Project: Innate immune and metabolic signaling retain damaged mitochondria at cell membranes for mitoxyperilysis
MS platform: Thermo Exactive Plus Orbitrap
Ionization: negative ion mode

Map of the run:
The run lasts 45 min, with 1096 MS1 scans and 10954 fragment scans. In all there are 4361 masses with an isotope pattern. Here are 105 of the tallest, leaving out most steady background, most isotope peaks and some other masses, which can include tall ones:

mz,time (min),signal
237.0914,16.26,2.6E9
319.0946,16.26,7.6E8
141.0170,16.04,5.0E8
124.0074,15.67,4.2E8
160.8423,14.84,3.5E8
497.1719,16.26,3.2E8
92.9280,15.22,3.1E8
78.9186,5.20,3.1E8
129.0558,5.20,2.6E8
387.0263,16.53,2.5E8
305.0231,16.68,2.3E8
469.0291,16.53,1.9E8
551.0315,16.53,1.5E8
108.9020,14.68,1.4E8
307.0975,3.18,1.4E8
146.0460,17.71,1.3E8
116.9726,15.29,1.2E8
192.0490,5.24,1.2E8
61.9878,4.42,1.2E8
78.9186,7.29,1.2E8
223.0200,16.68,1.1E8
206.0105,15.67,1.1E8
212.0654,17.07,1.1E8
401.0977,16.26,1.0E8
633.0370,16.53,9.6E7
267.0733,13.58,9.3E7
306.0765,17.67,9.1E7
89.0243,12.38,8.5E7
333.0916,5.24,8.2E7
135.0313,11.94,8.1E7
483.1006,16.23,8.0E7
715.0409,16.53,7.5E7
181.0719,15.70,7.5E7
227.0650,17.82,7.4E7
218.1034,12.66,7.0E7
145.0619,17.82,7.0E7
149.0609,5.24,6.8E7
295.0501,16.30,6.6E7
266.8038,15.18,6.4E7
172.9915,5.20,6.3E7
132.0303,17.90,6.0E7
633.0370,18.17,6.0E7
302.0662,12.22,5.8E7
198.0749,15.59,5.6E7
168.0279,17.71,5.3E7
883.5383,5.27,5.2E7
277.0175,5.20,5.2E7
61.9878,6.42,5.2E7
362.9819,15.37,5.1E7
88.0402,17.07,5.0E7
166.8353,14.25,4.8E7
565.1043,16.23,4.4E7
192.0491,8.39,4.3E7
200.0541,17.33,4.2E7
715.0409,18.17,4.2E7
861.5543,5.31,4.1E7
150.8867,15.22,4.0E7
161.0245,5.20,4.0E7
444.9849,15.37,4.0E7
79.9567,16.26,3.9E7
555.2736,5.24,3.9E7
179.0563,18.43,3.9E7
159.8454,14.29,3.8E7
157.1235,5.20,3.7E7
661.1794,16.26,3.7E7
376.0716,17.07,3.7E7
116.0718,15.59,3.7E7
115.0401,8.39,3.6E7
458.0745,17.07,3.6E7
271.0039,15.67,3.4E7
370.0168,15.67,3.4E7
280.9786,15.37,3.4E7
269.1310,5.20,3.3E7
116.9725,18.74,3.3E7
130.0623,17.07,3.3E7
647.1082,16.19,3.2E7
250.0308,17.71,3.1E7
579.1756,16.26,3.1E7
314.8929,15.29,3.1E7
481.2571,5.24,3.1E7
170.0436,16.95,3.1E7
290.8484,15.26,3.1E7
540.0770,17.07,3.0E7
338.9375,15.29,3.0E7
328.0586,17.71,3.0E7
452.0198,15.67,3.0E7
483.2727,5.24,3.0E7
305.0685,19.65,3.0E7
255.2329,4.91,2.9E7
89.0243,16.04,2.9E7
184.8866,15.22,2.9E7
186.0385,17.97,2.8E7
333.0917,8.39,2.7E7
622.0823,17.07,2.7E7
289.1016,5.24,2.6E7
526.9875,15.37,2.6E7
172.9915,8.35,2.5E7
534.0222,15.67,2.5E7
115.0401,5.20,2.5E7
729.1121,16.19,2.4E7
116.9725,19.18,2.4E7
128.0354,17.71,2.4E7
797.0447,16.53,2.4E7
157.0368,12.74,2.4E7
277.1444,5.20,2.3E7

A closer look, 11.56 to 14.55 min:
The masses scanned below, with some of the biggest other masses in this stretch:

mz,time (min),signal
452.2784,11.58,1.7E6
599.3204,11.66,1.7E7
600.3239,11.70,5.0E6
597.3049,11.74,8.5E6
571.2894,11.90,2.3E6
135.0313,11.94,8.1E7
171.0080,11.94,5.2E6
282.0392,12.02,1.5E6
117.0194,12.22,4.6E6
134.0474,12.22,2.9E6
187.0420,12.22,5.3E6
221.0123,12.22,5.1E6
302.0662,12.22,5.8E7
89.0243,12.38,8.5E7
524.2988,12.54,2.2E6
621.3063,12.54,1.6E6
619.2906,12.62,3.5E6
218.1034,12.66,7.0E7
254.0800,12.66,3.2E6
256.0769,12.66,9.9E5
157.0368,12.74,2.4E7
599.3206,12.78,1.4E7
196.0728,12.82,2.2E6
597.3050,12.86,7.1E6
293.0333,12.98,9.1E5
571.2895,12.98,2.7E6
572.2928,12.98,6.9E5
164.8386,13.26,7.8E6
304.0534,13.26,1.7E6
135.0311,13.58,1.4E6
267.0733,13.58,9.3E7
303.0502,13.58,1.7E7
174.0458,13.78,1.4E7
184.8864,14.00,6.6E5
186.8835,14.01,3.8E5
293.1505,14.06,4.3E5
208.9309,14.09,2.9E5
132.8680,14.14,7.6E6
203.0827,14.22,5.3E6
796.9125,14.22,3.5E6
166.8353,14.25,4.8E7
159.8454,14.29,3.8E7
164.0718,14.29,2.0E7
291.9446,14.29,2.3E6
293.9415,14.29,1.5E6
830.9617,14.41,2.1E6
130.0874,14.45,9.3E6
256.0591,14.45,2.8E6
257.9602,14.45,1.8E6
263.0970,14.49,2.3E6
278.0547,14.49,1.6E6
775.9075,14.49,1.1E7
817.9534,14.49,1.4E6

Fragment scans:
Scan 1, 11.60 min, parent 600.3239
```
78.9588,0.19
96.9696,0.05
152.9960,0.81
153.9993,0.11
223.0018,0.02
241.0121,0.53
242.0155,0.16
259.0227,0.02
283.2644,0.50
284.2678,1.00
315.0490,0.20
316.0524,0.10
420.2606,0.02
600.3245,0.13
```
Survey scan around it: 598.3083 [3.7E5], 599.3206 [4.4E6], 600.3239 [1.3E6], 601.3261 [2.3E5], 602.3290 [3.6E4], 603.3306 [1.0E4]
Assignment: Ion formula C27H52O12P-; adduct and structure open. Class: Glycerophospholipids. What was isolated is the M+1 isotope of that ion.

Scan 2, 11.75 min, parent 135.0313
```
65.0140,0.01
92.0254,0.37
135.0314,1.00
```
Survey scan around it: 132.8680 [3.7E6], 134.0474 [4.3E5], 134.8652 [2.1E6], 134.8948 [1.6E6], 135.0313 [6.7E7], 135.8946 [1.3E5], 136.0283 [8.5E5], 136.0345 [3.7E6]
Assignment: Likely formula C5H4N4O ([M-H]-, ion C5H3N4O-). Class: Imidazopyrimidines. A better scan would help confirm this.
Peaks:
- 135.0314 C5H3N4O- (precursor)
- 92.0254 C4H2N3-
Candidates for C5H4N4O [M-H]-, with the chance of each:
- 0.23 Hypoxanthine, Oc1ncnc2nc[nH]c12
- 0.14 Allopurinol, Oc1ncnc2n[nH]cc12
- 0.04 2-Hydroxypurine, O=c1ncc2[nH]cnc2[nH]1
- 0.59 other

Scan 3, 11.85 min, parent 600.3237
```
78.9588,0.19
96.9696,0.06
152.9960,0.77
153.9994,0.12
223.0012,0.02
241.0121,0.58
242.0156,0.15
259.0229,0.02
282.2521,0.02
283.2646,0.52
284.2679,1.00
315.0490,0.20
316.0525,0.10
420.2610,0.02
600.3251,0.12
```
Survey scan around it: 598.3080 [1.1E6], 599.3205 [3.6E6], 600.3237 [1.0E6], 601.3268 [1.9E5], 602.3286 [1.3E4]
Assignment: Ion formula C27H52O12P-; adduct and structure open. Class: Glycerophospholipids. What was isolated is the M+1 isotope of that ion.

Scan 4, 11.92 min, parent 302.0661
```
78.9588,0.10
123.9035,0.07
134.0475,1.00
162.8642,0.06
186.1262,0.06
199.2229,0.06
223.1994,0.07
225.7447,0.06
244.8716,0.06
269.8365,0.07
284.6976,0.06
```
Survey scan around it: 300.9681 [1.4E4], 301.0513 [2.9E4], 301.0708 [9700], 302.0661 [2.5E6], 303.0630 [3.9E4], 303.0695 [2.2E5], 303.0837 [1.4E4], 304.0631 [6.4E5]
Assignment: [M+Cl]- of C10H13N5O4; best candidate, uncertain: Adenosine, Nc1ncnc2c1ncn2C1OC(CO)C(O)C1O.
Peaks:
- 134.0475 C5H4N5-
- 78.9588 CClO2-
Candidates for C10H13N5O4 [M+Cl]-, with the chance of each:
- 0.64 Adenosine, Nc1ncnc2c1ncn2C1OC(CO)C(O)C1O
- 0.36 other

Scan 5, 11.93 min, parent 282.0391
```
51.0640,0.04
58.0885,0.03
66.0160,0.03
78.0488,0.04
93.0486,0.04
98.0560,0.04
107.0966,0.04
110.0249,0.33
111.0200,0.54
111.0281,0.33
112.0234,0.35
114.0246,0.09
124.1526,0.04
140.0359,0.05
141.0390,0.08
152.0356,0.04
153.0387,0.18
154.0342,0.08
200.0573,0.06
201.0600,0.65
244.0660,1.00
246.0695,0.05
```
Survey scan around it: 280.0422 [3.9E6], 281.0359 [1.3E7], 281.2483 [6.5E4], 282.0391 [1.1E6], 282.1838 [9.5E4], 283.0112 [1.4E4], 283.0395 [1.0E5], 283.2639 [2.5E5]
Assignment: By mass alone: 111.0200 C4H3N2O2-, 110.0249 C5H4NO2-. No confident formula. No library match.

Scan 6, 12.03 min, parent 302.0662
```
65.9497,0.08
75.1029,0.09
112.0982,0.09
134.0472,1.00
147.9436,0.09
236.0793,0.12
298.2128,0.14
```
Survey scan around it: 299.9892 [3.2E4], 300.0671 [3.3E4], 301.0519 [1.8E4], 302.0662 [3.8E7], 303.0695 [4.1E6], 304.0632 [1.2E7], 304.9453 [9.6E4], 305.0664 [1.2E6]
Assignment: [M+Cl]- of C10H13N5O4; best candidate, uncertain: Adenosine, Nc1ncnc2c1ncn2C1OC(CO)C(O)C1O.
Peaks:
- 236.0793 C9H10N5O3-
- 134.0472 C5H4N5-
Candidates for C10H13N5O4 [M+Cl]-, with the chance of each:
- 0.64 Adenosine, Nc1ncnc2c1ncn2C1OC(CO)C(O)C1O
- 0.36 other

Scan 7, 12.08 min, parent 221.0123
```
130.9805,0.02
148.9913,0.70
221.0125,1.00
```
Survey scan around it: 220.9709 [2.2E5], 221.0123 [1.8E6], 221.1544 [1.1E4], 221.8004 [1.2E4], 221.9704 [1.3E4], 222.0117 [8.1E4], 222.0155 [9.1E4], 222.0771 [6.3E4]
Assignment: Reads as metal adduct ion.

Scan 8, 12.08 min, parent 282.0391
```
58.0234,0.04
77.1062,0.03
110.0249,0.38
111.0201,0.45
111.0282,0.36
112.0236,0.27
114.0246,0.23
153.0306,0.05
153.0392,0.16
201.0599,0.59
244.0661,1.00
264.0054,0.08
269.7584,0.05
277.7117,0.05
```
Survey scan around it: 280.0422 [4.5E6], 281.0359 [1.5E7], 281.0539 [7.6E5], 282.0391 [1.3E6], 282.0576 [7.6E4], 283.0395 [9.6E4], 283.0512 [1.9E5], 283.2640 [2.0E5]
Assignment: By mass alone: 111.0201 C4H3N2O2-, 110.0249 C5H4NO2-. No confident formula. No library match.

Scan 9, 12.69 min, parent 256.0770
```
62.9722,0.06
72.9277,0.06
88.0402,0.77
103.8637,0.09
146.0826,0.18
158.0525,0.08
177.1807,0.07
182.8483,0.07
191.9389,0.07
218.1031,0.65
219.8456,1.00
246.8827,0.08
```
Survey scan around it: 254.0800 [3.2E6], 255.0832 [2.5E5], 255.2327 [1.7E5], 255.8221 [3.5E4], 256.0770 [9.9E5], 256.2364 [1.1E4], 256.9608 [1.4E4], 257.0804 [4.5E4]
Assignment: Ion formula probably C9H17ClNO5-. What was isolated is the M+2 isotope of that ion.

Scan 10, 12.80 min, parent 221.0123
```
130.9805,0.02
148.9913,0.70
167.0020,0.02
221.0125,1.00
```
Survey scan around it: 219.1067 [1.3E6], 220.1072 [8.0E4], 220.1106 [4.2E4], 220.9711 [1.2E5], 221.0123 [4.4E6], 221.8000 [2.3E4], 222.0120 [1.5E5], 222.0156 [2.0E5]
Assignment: Reads as metal adduct ion.

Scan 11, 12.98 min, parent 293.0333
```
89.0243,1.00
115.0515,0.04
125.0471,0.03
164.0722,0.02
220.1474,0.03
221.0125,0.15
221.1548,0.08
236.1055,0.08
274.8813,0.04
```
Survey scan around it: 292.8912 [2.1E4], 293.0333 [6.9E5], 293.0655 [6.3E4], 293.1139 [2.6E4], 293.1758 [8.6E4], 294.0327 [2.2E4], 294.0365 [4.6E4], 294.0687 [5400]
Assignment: By mass alone: 89.0243 C3H5O3-. Possible markers: 89.0243 (lactate). Tentative formulas, best first: C13H10ClN2O4-, score 0.28. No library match.

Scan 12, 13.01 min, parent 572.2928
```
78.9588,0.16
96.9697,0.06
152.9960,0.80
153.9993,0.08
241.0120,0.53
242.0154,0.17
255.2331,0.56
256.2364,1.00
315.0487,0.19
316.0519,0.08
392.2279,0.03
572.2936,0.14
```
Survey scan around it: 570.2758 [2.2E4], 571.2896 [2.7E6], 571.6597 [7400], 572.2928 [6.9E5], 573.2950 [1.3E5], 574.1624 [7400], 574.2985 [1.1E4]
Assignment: Ion formula C25H48O12P-; adduct and structure open. Class: Glycerophospholipids. What was isolated is the M+1 isotope of that ion.

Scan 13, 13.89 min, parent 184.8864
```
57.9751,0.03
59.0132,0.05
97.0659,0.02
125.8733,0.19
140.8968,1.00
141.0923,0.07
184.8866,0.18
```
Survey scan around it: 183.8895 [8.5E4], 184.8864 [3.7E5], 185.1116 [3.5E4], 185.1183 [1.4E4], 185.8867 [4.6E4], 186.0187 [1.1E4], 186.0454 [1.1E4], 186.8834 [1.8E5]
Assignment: Reads as inorganic or metal-containing ion.

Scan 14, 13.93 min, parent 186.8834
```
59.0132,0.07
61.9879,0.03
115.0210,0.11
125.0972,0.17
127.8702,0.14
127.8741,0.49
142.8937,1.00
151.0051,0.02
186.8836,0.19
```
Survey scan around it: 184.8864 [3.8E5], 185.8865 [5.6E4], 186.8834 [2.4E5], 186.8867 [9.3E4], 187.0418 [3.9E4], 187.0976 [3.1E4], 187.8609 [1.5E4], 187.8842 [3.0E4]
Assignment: Reads as inorganic or metal-containing ion.

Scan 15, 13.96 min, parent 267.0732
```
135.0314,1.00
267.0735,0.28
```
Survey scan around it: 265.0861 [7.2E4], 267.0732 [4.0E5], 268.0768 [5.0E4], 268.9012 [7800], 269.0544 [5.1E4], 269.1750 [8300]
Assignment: [M-H]- of C10H12N4O5; best candidate, uncertain: Inosine, O=c1nc[nH]c2c1ncn2C1OC(CO)C(O)C1O. A better scan would help confirm this.
Peaks:
- 267.0735 C10H11N4O5- (precursor)
- 135.0314 C5H3N4O-
Candidates for C10H12N4O5 [M-H]-, with the chance of each:
- 0.69 Inosine, O=c1nc[nH]c2c1ncn2C1OC(CO)C(O)C1O
- 0.07 Allopurinol riboside, OCC1OC(n2ncc3c(O)ncnc32)C(O)C1O
- 0.03 2-(hydroxymethyl)-5-(2-hydroxypurin-9-yl)oxolane-3,4-diol, O=c1nc2c(c[nH]1)ncn2C1OC(CO)C(O)C1O
- 0.21 other

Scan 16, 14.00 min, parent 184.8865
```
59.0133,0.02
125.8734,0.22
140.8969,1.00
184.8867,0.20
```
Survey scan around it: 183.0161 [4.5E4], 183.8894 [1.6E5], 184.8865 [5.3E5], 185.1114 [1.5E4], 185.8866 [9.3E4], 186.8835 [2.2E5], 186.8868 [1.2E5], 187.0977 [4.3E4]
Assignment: Reads as inorganic or metal-containing ion.

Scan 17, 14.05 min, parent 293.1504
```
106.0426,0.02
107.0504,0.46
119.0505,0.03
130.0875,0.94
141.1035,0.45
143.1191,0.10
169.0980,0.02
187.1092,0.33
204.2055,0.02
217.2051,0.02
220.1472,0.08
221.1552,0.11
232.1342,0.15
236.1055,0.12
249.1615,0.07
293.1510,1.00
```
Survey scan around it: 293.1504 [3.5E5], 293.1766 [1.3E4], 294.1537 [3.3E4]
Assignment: Tentatively H-Tyr-Leu-OH, CC(C)CC(NC(=O)C(N)Cc1ccc(O)cc1)C(=O)O or a related isomer (C15H22N2O4, [M-H]-). Class: Carboxylic acids and derivatives.
Peaks:
- 293.1510 C15H21N2O4- (precursor)
- 249.1615 C14H21N2O2-
- 236.1055 C13H16O4-•
- 232.1342 C14H18NO2-
- 221.1552 C14H21O2-
- 187.1092 C8H15N2O3-
- 143.1191 C7H15N2O-
- 141.1035 C7H13N2O-
- 130.0875 C6H12NO2-
- 107.0504 C7H7O-

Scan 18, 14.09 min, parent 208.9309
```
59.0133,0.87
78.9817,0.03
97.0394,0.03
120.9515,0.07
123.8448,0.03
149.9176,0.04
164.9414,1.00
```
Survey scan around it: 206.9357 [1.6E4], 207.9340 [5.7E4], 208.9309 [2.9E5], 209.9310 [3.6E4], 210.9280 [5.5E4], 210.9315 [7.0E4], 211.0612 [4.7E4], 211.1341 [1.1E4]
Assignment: Reads as inorganic or metal-containing ion.

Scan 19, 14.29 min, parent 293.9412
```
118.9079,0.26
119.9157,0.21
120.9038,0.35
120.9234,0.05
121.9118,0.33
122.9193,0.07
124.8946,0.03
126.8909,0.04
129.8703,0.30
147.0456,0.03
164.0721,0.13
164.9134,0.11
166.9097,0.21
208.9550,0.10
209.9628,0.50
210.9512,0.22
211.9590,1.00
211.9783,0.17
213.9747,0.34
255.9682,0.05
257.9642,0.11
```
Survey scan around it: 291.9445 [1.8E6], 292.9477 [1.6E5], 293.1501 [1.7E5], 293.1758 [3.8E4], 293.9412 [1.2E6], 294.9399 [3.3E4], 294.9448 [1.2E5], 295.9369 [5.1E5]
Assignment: Reads as inorganic or metal-containing ion.

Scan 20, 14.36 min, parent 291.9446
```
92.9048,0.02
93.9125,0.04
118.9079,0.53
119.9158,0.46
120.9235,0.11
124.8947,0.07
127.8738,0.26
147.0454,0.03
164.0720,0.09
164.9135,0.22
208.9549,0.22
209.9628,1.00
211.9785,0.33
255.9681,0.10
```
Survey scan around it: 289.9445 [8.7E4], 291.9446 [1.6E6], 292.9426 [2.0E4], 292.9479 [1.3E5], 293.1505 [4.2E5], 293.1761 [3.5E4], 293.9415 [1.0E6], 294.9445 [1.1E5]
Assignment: Reads as inorganic or metal-containing ion.

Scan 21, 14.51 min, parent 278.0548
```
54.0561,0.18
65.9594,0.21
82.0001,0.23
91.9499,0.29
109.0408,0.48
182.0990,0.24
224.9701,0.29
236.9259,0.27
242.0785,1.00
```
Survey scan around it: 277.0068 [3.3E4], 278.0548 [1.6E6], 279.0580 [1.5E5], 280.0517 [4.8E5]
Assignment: Ion formula probably C9H13ClN3O5-.

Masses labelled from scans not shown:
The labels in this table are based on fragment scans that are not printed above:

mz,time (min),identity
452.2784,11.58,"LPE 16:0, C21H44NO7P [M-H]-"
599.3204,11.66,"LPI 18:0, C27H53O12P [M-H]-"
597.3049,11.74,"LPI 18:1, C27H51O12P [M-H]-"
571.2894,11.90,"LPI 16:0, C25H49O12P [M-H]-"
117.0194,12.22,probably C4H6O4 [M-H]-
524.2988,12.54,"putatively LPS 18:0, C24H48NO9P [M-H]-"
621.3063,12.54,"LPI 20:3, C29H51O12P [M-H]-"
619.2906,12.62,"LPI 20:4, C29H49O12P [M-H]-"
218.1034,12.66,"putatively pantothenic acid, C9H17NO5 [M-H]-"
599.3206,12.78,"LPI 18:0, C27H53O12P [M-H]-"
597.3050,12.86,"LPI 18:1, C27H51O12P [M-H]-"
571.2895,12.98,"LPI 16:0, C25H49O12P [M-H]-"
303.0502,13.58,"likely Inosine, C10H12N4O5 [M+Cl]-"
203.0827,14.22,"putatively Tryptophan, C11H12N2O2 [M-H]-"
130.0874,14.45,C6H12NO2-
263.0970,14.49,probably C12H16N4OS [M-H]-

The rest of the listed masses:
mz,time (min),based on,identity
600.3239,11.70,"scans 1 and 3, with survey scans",probably an isotope peak of 599.3204
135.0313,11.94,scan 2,probably C5H4N4O [M-H]-
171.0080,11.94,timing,probably [M+Cl]- of the molecule that gives 135.0313 (C5H4N4O)
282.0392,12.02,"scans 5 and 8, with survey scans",probably an isotope peak of 279.0388
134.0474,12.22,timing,probably an in-source fragment of the molecule that gives 302.0662 (tentatively Adenosine)
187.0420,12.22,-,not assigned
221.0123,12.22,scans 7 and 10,probably a metal adduct ion
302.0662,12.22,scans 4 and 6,"tentatively Adenosine, C10H13N5O4 [M+Cl]-"
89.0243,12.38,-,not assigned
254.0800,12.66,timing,probably [M+Cl]- of the molecule that gives 218.1034 (putatively pantothenic acid)
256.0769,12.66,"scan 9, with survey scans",probably an isotope peak of 254.0800
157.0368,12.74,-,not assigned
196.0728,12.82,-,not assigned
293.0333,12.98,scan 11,not assigned
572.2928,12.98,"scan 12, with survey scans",probably an isotope peak of 571.2895
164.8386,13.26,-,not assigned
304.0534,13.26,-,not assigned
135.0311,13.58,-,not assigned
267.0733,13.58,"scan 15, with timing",probably [M-H]- of the molecule that gives 303.0502 (likely Inosine)
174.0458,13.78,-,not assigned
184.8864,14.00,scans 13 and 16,probably an inorganic or metal-containing ion
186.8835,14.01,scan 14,probably an inorganic or metal-containing ion
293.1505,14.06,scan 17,"tentatively H-Tyr-Leu-OH or an isomer, C15H22N2O4 [M-H]-"
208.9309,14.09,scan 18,probably an inorganic or metal-containing ion
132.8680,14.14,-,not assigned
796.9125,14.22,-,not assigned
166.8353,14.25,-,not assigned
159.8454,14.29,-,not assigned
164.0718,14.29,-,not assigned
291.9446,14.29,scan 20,probably an inorganic or metal-containing ion
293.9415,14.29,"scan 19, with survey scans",probably an isotope peak of 291.9446
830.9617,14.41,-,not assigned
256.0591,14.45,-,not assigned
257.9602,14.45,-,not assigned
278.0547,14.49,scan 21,tentatively C9H13ClN3O5-
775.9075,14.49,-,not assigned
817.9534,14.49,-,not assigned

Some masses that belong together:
- At 11.94 min, 2 masses probably come from one molecule, C5H4N4O: 135.0313 [M-H]- and 171.0080 [M+Cl]-.
- At 12.22 min, 2 masses probably come from one molecule, tentatively Adenosine (C10H13N5O4): 302.0662 [M+Cl]- and 134.0474 fragment.
- At 12.66 min, 2 masses probably come from one molecule, putatively pantothenic acid (C9H17NO5): 218.1034 [M-H]- and 254.0800 [M+Cl]-.
- At 13.58 min, 2 masses probably come from one molecule, likely Inosine (C10H12N4O5): 303.0502 [M+Cl]- and 267.0733 [M-H]-.